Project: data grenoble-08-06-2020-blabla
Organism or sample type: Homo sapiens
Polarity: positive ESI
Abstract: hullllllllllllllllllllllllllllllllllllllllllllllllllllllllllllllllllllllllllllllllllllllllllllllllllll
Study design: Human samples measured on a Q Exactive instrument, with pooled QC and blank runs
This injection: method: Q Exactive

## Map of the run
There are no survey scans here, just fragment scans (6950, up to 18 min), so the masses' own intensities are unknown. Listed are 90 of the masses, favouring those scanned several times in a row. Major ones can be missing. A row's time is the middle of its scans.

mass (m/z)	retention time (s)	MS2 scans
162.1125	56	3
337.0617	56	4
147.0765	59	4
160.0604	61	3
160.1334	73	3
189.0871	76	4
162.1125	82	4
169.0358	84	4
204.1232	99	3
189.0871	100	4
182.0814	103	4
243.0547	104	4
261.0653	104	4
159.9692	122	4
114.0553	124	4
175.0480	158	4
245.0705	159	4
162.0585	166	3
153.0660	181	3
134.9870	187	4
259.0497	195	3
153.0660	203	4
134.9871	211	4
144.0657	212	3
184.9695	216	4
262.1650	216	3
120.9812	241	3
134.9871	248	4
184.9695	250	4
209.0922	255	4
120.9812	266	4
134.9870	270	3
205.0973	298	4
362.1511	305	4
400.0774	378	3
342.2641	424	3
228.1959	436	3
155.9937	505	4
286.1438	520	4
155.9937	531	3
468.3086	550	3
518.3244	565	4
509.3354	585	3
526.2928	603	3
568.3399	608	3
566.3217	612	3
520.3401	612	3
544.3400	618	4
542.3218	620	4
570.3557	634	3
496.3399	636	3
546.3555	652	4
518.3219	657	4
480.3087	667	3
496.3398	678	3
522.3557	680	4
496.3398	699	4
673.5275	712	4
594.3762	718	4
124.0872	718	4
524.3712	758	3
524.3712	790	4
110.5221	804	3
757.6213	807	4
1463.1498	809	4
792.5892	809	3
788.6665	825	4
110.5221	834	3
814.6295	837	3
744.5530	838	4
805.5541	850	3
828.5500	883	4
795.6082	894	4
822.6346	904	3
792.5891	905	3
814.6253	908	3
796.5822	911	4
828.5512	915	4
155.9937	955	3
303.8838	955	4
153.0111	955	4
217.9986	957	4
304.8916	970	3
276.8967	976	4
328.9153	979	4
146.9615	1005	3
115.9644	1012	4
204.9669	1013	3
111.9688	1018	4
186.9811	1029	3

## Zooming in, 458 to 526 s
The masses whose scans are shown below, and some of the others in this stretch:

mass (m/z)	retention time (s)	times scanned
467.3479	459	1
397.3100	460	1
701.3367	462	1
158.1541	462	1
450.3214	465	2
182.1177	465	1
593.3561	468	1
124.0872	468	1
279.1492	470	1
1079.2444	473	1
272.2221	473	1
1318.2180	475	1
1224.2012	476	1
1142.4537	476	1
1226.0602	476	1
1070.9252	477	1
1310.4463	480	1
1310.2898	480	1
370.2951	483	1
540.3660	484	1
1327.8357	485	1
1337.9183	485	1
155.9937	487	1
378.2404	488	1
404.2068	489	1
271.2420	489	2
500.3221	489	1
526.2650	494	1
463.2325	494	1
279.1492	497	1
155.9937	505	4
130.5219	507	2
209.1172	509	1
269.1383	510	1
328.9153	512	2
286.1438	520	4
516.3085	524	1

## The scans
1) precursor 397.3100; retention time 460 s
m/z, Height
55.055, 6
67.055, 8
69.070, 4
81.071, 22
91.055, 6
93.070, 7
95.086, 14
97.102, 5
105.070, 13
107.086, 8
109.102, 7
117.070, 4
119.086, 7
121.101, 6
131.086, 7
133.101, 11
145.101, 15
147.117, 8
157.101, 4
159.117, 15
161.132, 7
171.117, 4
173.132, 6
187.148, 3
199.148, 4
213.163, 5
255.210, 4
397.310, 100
Peaks explained: 159.117 C12H15+, 81.071 C6H9+. Composition C27H41O2+; not identified further. Estimated probability 1.00.
Ranked candidates: 3beta,7alpha-Dihydroxy-5-cholestenoate, CC(CCCC(C)C1CCC2C3C(O)C=C4CC(O)CCC4(C)C3CCC12C)C(=O)O as [M+H-2H2O]+: 0.22 | CC(CCCC(C)C1CCC2C3C=CC4=CC(O)CCC4(C)C3CCC12C)C(=O)O as [M+H-H2O]+: 0.04 | 3beta,4beta-dihydroxycholest-5-en-26-oate, CC(CCCC(C)C1CCC2C3CC=C4C(O)C(O)CCC4(C)C3CCC12C)C(=O)O as [M+H-2H2O]+: 0.04 | other: 0.70

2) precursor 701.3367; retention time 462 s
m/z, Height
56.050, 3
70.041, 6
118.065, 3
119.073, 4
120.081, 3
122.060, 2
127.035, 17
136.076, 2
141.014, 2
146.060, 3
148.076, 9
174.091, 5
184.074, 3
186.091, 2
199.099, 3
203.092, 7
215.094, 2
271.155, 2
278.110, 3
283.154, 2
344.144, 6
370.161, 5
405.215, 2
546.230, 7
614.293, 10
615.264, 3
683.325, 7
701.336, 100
Assigned product ions: 615.264 C32H33F2N8O3+, 278.110 C17H13FN3+, 199.099 C11H11N4+, 146.060 C9H8NO+, 127.035 C7H5F2+, 56.050 C3H6N+. Level 2: Posaconazole | C37H42F2N8O4 | [M+H]+ | c1(C2(Cn3cncn3)CC(COc3ccc(N4CCN(c5ccc(-n6cnn(C(CC)C(C)O)c6=O)cc5)CC4)cc3)CO2)ccc(F)cc1F No standard was run, so an isomer is possible.

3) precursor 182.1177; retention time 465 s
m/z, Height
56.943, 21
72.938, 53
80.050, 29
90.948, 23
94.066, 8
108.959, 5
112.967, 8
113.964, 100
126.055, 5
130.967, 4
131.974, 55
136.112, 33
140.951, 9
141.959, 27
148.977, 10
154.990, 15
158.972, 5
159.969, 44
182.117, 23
Mass differences fit CH2O2 to 136.112. Peaks explained: 136.112 C9H14N+, 126.055 C6H8NO2+, 94.066 C6H8N+, 80.050 C5H6N+. Likely formula C10H15NO2 ([M+H]+, ion C10H16NO2+). Some main peaks are unassigned, so the spectrum may be mixed.

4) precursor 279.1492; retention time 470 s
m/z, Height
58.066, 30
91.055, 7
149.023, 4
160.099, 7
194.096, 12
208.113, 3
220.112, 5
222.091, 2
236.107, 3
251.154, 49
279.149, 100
Mass differences fit CO to 251.154. Fragments: 194.096 C14H12N+, 91.055 C7H7+, 58.066 C3H8N+. Composition C18H19N2O+; not identified further. Estimated probability 0.97.
Ranked candidates for C18H18N2O [M+H]+: CN1CCN2c3ccccc3Cc3ccccc3C2C1=O (in silico): 0.15 | other: 0.85

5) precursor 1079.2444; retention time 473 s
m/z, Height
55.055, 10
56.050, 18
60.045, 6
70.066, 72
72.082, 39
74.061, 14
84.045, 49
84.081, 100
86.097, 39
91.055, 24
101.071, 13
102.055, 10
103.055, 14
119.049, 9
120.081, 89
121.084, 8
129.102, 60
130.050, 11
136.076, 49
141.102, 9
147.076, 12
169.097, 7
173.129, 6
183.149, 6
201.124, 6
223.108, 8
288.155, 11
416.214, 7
Small ions: 129.102 C6H13N2O+, 120.081 C8H10N+, 84.081 C5H10N+, 84.045 C4H6NO+, 70.066 C4H8N+. No confident formula. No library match.

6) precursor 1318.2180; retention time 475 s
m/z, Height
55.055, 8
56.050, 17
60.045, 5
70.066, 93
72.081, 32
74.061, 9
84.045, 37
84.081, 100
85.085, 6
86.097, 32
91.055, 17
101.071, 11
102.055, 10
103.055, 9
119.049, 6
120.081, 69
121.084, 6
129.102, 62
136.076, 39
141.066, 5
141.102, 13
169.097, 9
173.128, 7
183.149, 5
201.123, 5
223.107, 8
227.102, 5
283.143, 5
Small ions: 136.076 C8H10NO+, 129.102 C6H13N2O+, 120.081 C8H10N+, 84.081 C5H10N+, 70.066 C4H8N+. No confident formula. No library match.

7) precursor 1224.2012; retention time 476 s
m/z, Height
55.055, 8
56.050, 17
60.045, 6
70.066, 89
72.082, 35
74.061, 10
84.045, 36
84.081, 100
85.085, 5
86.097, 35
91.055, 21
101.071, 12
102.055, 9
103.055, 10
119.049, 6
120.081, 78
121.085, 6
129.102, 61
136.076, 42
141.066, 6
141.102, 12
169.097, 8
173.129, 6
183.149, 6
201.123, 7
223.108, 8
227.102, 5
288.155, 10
Small ions: 136.076 C8H10NO+, 129.102 C6H13N2O+, 120.081 C8H10N+, 84.081 C5H10N+, 70.066 C4H8N+. No confident formula. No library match.

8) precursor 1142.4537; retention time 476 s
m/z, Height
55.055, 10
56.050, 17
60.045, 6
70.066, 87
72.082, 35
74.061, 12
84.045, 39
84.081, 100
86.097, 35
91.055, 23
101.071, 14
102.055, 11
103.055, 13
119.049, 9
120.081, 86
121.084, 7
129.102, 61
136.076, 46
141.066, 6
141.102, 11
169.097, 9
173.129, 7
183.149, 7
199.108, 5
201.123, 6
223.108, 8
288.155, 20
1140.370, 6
Small ions: 136.076 C8H10NO+, 129.102 C6H13N2O+, 120.081 C8H10N+, 84.081 C5H10N+, 70.066 C4H8N+. No confident formula. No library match.

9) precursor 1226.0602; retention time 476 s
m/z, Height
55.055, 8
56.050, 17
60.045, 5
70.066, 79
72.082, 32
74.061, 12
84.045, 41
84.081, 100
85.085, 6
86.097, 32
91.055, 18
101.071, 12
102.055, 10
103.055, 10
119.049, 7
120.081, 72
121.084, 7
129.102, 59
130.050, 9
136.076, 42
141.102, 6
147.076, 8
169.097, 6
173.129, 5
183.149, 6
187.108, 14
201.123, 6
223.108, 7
Small ions: 136.076 C8H10NO+, 129.102 C6H13N2O+, 120.081 C8H10N+, 84.081 C5H10N+, 70.066 C4H8N+. No confident formula. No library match.

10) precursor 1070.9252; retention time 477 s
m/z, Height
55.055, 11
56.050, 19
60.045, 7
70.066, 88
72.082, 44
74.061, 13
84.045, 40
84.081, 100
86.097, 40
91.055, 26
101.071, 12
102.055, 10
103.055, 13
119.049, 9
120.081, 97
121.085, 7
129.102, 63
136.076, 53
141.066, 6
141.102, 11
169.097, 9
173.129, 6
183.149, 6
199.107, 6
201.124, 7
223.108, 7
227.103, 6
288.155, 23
Small ions: 136.076 C8H10NO+, 129.102 C6H13N2O+, 120.081 C8H10N+, 84.081 C5H10N+, 70.066 C4H8N+. No confident formula. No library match.

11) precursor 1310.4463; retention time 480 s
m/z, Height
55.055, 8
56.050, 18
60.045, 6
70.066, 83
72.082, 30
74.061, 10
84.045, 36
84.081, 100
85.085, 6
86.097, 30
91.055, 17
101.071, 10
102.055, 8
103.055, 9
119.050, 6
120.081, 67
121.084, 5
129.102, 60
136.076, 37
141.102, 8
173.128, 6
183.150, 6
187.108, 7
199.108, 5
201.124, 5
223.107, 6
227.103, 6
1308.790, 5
Small ions: 136.076 C8H10NO+, 129.102 C6H13N2O+, 120.081 C8H10N+, 84.081 C5H10N+, 70.066 C4H8N+. No confident formula. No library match.

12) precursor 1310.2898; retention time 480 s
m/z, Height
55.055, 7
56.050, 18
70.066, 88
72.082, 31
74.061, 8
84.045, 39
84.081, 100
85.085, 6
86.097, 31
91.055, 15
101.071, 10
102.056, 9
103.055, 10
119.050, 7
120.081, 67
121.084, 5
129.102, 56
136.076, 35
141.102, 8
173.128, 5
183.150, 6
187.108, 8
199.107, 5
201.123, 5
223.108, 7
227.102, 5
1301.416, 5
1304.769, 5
Small ions: 129.102 C6H13N2O+, 120.081 C8H10N+, 84.081 C5H10N+, 84.045 C4H6NO+, 70.066 C4H8N+. No confident formula. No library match.

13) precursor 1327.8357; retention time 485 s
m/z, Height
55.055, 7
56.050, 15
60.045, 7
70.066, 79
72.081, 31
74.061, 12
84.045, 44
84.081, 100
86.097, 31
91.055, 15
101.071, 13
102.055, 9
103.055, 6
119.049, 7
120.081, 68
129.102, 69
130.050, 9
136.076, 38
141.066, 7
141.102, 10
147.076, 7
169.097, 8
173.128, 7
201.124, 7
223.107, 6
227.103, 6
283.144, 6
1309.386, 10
Small ions: 129.102 C6H13N2O+, 120.081 C8H10N+, 84.081 C5H10N+, 84.045 C4H6NO+, 70.066 C4H8N+. No confident formula. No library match.

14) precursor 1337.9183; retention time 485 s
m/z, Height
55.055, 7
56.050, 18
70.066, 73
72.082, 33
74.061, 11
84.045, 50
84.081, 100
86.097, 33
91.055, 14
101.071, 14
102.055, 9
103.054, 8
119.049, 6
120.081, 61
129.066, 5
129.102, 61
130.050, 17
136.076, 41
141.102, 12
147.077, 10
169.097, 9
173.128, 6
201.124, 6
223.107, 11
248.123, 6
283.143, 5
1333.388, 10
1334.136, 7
Small ions: 129.102 C6H13N2O+, 120.081 C8H10N+, 84.081 C5H10N+, 84.045 C4H6NO+, 70.066 C4H8N+. No confident formula. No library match.

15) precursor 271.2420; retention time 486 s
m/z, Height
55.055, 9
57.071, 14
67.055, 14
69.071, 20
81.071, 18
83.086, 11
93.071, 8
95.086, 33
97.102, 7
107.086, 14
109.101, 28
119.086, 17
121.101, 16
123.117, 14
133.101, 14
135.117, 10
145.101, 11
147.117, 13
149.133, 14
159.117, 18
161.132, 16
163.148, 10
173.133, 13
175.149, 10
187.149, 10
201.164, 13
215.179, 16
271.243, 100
Fragment formulas: 109.101 C8H13+, 95.086 C7H11+, 81.071 C6H9+, 69.071 C5H9+. Composition C20H31+; not identified further. Estimated probability 1.00.

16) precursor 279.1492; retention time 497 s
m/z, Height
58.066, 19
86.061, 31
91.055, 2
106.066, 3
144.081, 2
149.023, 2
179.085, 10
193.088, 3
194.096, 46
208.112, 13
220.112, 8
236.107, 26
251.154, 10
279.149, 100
Fragments: 194.096 C14H12N+, 86.061 C4H8NO+. Composition C18H19N2O+; not identified further. Estimated probability 0.97.
Ranked candidates for C18H18N2O [M+H]+: CN1CCN2c3ccccc3Cc3ccccc3C2C1=O (in silico): 0.15 | other: 0.85

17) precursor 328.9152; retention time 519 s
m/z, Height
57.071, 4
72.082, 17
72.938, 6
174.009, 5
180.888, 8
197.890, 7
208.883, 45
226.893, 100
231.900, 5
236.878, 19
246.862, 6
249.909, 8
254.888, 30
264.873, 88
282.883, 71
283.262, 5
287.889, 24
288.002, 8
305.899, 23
Likely inorganic or metal-containing ion. Estimated probability 0.80.

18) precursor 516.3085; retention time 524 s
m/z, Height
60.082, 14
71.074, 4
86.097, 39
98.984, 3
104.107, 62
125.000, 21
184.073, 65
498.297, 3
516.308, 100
Lipid: LPC 18:4 (C26H46NO7P, [M+H]+). The chain is known only by its carbons and double bonds.

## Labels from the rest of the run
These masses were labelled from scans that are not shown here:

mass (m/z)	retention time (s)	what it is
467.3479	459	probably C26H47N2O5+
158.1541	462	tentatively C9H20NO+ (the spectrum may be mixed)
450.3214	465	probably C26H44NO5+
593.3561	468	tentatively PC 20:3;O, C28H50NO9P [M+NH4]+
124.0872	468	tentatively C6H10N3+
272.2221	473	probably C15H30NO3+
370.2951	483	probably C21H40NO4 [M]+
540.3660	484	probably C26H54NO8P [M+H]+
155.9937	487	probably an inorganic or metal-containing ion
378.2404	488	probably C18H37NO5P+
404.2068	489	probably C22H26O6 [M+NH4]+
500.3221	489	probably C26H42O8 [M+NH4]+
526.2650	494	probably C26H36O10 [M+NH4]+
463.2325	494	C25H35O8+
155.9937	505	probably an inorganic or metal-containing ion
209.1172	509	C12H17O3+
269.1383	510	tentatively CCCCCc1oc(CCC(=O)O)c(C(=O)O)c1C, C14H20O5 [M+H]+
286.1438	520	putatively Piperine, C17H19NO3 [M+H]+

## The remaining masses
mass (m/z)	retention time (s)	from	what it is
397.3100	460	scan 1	C27H41O2+
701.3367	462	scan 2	putatively Posaconazole, C37H42F2N8O4 [M+H]+
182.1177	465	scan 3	probably C10H15NO2 [M+H]+ (the spectrum may be mixed)
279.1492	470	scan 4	C18H19N2O+
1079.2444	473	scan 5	no label
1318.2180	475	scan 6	no label
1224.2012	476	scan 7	no label
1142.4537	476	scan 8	no label
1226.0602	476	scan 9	no label
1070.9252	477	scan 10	no label
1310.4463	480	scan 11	no label
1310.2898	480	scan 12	no label
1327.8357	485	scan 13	no label
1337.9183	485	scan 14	no label
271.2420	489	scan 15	C20H31+
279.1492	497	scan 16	C18H19N2O+
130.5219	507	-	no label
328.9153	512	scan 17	probably an inorganic or metal-containing ion
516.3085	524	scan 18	LPC 18:4, C26H46NO7P [M+H]+